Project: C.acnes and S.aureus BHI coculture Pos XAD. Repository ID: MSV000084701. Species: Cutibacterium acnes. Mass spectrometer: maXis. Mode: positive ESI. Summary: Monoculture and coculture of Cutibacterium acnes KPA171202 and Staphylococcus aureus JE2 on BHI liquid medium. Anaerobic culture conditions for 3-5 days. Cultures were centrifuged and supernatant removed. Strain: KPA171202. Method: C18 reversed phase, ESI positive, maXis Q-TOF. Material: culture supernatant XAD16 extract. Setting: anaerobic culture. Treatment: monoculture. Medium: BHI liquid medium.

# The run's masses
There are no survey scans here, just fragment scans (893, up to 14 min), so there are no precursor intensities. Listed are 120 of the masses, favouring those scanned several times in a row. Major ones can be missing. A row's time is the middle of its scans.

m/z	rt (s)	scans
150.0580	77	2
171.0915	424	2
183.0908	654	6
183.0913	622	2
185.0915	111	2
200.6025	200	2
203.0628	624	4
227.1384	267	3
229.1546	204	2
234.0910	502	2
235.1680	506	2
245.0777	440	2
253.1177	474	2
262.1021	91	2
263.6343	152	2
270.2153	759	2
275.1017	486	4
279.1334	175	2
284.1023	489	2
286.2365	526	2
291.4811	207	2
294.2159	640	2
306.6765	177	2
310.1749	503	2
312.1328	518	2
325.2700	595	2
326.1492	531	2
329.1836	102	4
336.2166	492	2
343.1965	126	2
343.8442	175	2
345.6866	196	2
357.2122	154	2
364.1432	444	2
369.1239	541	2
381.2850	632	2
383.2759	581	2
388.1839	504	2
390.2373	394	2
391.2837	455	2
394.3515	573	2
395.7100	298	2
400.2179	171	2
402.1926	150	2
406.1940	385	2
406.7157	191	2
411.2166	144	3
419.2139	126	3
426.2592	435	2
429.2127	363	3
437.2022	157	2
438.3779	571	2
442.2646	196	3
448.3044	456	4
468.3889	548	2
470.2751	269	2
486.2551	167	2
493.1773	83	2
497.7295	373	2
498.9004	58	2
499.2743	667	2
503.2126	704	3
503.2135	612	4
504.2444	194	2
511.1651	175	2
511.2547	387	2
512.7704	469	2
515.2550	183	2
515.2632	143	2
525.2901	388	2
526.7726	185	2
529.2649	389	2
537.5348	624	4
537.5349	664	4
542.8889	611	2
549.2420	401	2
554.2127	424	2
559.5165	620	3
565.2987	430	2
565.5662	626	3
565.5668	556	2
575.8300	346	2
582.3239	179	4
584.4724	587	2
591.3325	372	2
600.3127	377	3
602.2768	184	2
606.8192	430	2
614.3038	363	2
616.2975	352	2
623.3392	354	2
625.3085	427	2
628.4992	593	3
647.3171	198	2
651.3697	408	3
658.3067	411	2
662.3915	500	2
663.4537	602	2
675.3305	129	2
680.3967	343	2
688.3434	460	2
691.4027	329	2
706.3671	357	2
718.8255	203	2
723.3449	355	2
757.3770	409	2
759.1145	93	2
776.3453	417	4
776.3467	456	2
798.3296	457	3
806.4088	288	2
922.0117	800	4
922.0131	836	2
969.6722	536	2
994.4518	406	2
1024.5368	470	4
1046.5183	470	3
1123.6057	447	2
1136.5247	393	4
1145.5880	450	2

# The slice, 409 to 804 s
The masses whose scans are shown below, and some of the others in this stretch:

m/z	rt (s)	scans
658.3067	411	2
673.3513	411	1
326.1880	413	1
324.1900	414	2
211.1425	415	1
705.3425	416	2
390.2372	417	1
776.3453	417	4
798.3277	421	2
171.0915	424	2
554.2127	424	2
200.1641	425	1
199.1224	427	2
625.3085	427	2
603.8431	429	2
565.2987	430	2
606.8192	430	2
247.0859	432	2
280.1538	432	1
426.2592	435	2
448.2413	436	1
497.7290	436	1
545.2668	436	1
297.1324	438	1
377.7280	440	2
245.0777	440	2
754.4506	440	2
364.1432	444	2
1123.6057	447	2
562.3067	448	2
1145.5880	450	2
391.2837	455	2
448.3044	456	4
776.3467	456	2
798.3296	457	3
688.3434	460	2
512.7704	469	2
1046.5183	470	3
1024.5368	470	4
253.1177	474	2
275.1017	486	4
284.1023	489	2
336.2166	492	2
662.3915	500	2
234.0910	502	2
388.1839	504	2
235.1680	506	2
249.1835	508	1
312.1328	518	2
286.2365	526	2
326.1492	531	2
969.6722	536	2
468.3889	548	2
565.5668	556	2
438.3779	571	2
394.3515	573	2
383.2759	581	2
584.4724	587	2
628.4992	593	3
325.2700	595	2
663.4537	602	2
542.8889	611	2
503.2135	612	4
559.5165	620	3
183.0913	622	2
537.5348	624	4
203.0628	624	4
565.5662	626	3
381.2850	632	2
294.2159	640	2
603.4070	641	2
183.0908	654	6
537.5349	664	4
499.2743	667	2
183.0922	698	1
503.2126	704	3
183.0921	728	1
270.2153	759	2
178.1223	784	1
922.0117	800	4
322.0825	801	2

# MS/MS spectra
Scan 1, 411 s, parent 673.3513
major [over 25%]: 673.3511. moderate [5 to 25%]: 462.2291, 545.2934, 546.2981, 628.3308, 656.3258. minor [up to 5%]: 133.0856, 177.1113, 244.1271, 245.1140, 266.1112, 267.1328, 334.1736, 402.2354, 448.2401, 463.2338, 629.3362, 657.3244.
Likely formula C31H50N6O9 ([M+Na]+, ion C31H50N6NaO9+).
Peak formulas, by exact mass: 673.3511 precursor; 656.3258 C31H47N5NaO9+ (loss of NH3); 628.3308 C30H47N5NaO8+ (loss of CH3NO); 334.1736 C15H25N3NaO4+; 266.1112 C10H17N3NaO4+

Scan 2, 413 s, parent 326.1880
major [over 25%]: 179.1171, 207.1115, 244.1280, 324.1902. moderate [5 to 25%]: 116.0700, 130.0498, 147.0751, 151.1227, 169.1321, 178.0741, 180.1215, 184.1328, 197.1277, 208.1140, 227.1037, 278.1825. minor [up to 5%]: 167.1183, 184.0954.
Low-mass fragments fit 151.1227 C9H15N2+, 116.0700 C5H10NO2+. No confident formula. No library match.

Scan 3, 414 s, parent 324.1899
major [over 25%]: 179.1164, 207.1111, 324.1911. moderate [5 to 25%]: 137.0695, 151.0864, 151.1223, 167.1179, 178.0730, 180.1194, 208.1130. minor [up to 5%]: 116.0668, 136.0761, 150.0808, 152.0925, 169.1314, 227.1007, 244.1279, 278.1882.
Composition C16H26N3O4+; not identified further. This scan alone may not settle the call.

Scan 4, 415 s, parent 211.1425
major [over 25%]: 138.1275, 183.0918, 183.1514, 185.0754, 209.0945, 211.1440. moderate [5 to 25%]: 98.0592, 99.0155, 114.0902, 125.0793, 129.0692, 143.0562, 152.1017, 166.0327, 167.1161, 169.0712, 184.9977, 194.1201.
Ion formula probably C11H19N2O2+. This scan alone may not settle the call.

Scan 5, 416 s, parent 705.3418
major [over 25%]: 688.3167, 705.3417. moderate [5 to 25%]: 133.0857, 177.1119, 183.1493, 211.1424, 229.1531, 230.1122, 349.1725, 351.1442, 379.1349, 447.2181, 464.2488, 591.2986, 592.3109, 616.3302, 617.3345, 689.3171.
Neutral losses: NH3 to 688.3167. Low-mass fragments fit 133.0857 C6H13O3+. Possible markers: 133.0857 (polyethylene glycol unit). No confident formula. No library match.

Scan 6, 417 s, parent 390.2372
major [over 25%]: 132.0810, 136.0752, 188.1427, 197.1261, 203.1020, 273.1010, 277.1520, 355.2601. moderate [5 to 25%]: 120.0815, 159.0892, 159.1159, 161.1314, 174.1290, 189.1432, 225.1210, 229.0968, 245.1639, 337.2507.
Ion formula probably C21H32N3O4+. This scan alone may not settle the call.
Peak formulas, by exact mass: 245.1639 C15H21N2O+ (loss of C6H11NO3); 229.0968 C13H13N2O2+ (loss of C8H19NO2); 203.1020 C8H15N2O4+ (loss of C13H17N); 188.1427 C13H18N+; 161.1314 C12H17+; 159.1159 C12H15+; 136.0752 C8H10NO+; 132.0810 C9H10N+

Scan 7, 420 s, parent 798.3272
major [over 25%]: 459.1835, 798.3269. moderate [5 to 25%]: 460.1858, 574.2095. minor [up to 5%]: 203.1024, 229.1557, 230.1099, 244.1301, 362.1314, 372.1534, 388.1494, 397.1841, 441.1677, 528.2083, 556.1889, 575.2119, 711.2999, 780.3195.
Likely formula C35H49N7O13 ([M+Na]+, ion C35H49N7NaO13+). This ion alone may not settle the call.
Peak formulas, by exact mass: 798.3269 precursor; 780.3195 C35H47N7NaO12+ (loss of H2O); 711.2999 C34H43N6O11+; 229.1557 C14H22NaO+; 203.1024 C8H15N2O4+

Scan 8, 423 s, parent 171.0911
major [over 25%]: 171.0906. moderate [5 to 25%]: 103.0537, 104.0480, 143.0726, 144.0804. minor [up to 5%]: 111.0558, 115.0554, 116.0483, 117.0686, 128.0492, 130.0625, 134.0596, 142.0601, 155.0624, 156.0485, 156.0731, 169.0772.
Likely formula C11H10N2 ([M+H]+, ion C11H11N2+). This scan alone may not settle the call.
Peak formulas, by exact mass: 171.0906 precursor; 144.0804 C10H10N+ (loss of HCN); 143.0726 C10H9N+•; 128.0492 C9H6N+ (loss of C2H5N); 116.0483 C8H6N+ (loss of C3H5N); 103.0537 C8H7+ (loss of C3H4N2)

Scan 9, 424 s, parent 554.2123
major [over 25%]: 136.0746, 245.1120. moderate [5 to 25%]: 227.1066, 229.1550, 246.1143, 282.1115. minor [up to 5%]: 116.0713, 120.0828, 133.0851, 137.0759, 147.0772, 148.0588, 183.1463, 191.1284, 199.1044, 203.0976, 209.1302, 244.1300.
Ion formula probably C28H32N3O9+. This scan alone may not settle the call.
Peak formulas, by exact mass: 282.1115 C17H16NO3+; 245.1120 C10H17N2O5+; 229.1550 C11H21N2O3+; 227.1066 C15H15O2+; 136.0746 C8H10NO+; 133.0851 C6H13O3+

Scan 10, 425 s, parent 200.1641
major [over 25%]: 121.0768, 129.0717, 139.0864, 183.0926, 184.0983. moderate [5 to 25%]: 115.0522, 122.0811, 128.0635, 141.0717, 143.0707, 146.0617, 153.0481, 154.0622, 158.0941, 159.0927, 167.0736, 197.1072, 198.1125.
Ion formula probably C11H22NO2+. May be an in-source fragment.

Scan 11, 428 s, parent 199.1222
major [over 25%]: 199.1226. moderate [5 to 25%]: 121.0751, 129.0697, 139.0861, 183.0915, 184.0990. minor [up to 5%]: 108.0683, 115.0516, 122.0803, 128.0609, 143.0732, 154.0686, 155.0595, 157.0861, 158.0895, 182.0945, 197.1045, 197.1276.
Likely formula C13H14N2 ([M+H]+, ion C13H15N2+). This scan alone may not settle the call.
Peak formulas, by exact mass: 199.1226 precursor; 184.0990 C12H12N2+•; 183.0915 C12H11N2+ (loss of CH4); 155.0595 C10H7N2+ (loss of C3H8); 143.0732 C10H9N+•; 129.0697 C10H9+ (loss of C3H6N2); 128.0609 C10H8+•; 121.0751 C7H9N2+ (loss of C6H6)

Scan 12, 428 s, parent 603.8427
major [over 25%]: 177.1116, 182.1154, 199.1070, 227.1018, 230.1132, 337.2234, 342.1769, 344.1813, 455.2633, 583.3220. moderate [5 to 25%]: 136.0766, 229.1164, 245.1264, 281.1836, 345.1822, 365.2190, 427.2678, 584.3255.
No confident formula. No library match.

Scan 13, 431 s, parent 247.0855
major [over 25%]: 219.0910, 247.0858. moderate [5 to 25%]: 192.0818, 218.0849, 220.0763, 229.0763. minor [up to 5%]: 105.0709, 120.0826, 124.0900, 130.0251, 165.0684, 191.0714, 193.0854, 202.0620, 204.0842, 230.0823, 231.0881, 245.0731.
Likely formula C16H10N2O ([M+H]+, ion C16H11N2O+). This scan alone may not settle the call.
Peak formulas, by exact mass: 247.0858 precursor; 229.0763 C16H9N2+ (loss of H2O); 220.0763 C15H10NO+ (loss of HCN); 219.0910 C15H11N2+ (loss of CO)

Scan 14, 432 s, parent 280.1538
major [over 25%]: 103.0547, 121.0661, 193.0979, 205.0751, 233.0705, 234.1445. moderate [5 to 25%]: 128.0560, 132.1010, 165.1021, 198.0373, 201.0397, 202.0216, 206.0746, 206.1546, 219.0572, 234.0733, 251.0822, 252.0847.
Ion formula probably C15H22NO4+.

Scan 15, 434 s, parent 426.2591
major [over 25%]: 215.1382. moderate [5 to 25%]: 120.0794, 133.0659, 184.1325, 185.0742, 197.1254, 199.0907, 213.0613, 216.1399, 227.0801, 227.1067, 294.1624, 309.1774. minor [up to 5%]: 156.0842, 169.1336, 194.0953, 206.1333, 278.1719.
Ion formula probably C21H36N3O6+. This scan alone may not settle the call.
Peak formulas, by exact mass: 227.1067 C15H15O2+; 227.0801 C13H11N2O2+; 215.1382 C10H19N2O3+; 194.0953 C14H12N+; 184.1325 C10H18NO2+; 169.1336 C9H17N2O+

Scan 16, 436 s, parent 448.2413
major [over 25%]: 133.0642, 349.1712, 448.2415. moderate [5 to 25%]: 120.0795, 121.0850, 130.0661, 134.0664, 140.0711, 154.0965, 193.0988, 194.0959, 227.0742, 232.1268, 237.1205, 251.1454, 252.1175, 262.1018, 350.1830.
Ion formula probably C21H35N3NaO6+. This ion alone may not settle the call.
Peak formulas, by exact mass: 448.2415 precursor; 349.1712 C16H26N2NaO5+ (loss of C5H9NO); 262.1018 C9H16N3O6+ (loss of C12H19Na); 252.1175 C8H18N3O6+ (loss of C13H17Na); 237.1205 C10H18N2NaO3+; 232.1268 C7H19N3NaO4+; 194.0959 C14H12N+; 154.0965 C7H12N3O+; 140.0711 C7H10NO2+; 133.0642 C9H9O+

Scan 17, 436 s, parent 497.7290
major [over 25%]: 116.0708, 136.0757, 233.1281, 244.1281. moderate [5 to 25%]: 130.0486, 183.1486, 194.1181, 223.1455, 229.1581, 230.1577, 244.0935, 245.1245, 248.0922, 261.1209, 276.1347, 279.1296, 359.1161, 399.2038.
Low-mass fragments fit 136.0757 C8H10NO+, 116.0708 C5H10NO2+. Possible markers: 136.0757 (tyrosine immonium). No confident formula. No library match.

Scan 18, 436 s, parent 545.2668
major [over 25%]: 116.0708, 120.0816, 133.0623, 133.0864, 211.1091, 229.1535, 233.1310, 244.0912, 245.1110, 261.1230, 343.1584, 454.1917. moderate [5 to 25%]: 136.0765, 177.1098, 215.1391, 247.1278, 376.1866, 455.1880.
Low-mass fragments fit 133.0864 C6H13O3+, 116.0708 C5H10NO2+. Possible markers: 133.0864 (polyethylene glycol unit). No confident formula. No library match.

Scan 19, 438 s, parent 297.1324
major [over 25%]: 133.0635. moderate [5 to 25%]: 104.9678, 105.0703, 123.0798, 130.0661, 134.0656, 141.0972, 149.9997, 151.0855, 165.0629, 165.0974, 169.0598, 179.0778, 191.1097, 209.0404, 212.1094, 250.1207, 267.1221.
Ion formula probably C15H21O6+.

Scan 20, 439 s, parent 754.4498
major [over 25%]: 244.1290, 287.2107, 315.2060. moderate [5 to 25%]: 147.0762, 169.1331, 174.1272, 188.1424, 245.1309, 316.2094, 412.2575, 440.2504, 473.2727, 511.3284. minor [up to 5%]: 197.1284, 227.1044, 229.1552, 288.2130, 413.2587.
Low-mass fragments fit 174.1272 C12H16N+, 169.1331 C9H17N2O+, 147.0762 C5H11N2O3+. No confident formula. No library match.

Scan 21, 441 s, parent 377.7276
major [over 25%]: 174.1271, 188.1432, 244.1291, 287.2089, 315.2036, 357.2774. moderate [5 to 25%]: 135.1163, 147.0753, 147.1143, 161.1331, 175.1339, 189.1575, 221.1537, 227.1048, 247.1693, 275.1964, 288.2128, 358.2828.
Low-mass fragments fit 174.1271 C12H16N+, 147.0753 C5H11N2O3+, 135.1163 C10H15+. No confident formula. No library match.

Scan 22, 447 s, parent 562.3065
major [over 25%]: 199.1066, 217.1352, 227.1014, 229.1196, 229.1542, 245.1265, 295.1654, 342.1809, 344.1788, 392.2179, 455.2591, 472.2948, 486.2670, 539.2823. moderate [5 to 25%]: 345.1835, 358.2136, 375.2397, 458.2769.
No confident formula. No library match.

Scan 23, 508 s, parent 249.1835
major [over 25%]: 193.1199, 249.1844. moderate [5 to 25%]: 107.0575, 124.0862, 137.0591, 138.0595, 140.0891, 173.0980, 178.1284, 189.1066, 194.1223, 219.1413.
Ion formula probably C16H25O2+. This scan alone may not settle the call. Some main peaks are unassigned, so the spectrum may be mixed.

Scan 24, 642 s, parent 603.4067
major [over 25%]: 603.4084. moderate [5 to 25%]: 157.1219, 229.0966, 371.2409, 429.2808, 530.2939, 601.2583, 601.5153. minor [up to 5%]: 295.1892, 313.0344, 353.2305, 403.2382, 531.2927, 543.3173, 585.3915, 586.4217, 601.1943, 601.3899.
Composition C30H60NaO10+; not identified further. This scan alone may not settle the call.

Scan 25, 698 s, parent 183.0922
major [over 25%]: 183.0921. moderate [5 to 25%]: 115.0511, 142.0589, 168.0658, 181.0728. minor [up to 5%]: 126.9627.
Ion formula probably C12H11N2+. This scan alone may not settle the call.

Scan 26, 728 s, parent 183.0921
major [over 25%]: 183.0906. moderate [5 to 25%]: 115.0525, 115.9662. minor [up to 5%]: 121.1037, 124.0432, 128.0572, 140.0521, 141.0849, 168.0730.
Composition C12H11N2+; not identified further. This scan alone may not settle the call.

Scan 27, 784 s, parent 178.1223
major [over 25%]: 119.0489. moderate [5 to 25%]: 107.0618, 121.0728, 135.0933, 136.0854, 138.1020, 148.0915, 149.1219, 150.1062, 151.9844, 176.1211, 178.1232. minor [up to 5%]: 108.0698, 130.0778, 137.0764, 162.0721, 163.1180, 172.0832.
Ion formula probably C11H16NO+.
Peak formulas, by exact mass: 119.0489 C8H7O+ (loss of C3H9N)

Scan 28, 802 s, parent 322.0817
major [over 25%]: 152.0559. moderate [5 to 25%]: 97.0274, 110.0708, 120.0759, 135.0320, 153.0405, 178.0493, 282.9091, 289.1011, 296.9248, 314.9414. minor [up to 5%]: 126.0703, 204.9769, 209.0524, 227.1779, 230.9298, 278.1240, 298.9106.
Ion formula probably C12H17N3NaO4S+.
Peak formulas, by exact mass: 209.0524 C7H10N2NaO4+ (loss of C5H7NS); 178.0493 C9H8NO3+ (loss of C3H9N2NaOS); 120.0759 C3H10N3O2+; 110.0708 C5H8N3+; 97.0274 C5H5O2+

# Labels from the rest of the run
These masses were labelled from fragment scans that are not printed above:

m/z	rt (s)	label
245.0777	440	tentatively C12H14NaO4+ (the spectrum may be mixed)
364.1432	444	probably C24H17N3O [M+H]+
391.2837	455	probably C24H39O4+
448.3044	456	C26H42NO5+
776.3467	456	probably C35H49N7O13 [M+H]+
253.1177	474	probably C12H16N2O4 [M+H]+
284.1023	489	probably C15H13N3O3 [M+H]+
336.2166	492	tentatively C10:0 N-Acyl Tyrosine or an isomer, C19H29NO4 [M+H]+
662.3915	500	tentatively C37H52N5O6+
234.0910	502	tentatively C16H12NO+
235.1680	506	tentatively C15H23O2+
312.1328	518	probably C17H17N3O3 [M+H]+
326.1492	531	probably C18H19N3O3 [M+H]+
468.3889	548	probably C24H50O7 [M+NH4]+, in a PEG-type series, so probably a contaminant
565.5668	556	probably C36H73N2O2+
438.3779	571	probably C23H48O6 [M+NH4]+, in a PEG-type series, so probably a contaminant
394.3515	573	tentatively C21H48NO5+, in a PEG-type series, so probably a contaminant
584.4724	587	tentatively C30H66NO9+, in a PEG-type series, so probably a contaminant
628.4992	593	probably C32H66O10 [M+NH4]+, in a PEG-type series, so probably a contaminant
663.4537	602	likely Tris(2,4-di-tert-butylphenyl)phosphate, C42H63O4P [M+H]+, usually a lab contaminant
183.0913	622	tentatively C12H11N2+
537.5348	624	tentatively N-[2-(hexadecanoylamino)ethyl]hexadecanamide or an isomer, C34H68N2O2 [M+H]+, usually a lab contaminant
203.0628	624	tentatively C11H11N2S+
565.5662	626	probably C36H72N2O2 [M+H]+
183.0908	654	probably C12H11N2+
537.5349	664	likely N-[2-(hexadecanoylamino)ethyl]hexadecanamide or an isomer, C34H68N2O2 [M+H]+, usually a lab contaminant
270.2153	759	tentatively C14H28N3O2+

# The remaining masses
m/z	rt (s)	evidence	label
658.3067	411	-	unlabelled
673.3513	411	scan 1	probably C31H50N6O9 [M+Na]+
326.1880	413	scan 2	unlabelled
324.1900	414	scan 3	probably C16H26N3O4+
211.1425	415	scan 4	tentatively C11H19N2O2+
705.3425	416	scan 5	unlabelled
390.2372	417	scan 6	tentatively C21H32N3O4+
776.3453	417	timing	probably [M+H]+ of the molecule that gives 798.3277 (C35H49N7O13)
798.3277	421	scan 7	probably C35H49N7O13 [M+Na]+
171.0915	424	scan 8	probably C11H10N2 [M+H]+
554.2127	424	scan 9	tentatively C28H32N3O9+
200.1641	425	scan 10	tentatively C11H22NO2+
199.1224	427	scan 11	probably C13H14N2 [M+H]+
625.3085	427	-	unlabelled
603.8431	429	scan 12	unlabelled
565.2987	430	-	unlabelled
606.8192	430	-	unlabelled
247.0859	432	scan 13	probably C16H10N2O [M+H]+
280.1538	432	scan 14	tentatively C15H22NO4+
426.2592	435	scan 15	tentatively C21H36N3O6+
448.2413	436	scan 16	tentatively C21H35N3NaO6+
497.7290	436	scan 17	unlabelled
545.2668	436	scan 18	unlabelled
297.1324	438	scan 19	tentatively C15H21O6+
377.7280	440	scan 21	unlabelled
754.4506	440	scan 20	unlabelled
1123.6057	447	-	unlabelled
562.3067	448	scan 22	unlabelled
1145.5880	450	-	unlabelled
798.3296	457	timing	probably [M+Na]+ of the molecule that gives 776.3467 (C35H49N7O13)
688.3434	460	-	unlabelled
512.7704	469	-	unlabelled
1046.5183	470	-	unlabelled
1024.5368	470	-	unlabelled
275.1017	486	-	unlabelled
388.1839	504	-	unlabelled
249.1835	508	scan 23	tentatively C16H25O2+ (the spectrum may be mixed)
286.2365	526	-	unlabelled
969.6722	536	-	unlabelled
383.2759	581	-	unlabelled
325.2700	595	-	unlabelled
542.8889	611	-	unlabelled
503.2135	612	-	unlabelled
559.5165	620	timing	probably [M+Na]+ of the molecule that gives 537.5348 (tentatively N-[2-(hexadecanoylamino)ethyl]hexadecanamide or an isomer), usually a lab contaminant
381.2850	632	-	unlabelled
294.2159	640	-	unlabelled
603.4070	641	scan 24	probably C30H60NaO10+
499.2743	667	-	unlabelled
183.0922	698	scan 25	tentatively C12H11N2+
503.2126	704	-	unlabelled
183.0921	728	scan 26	probably C12H11N2+
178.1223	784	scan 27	tentatively C11H16NO+
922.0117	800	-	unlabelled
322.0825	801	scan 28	tentatively C12H17N3NaO4S+

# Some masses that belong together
- At 421 s, 2 masses probably come from one molecule, C35H49N7O13: 798.3277 [M+Na]+ and 776.3453 [M+H]+.
- At 456 s, 2 masses probably come from one molecule, C35H49N7O13: 776.3467 [M+H]+ and 798.3296 [M+Na]+.
- At 624 s, 2 masses probably come from one molecule, tentatively N-[2-(hexadecanoylamino)ethyl]hexadecanamide or an isomer (C34H68N2O2), usually a lab contaminant: 537.5348 [M+H]+ and 559.5165 [M+Na]+.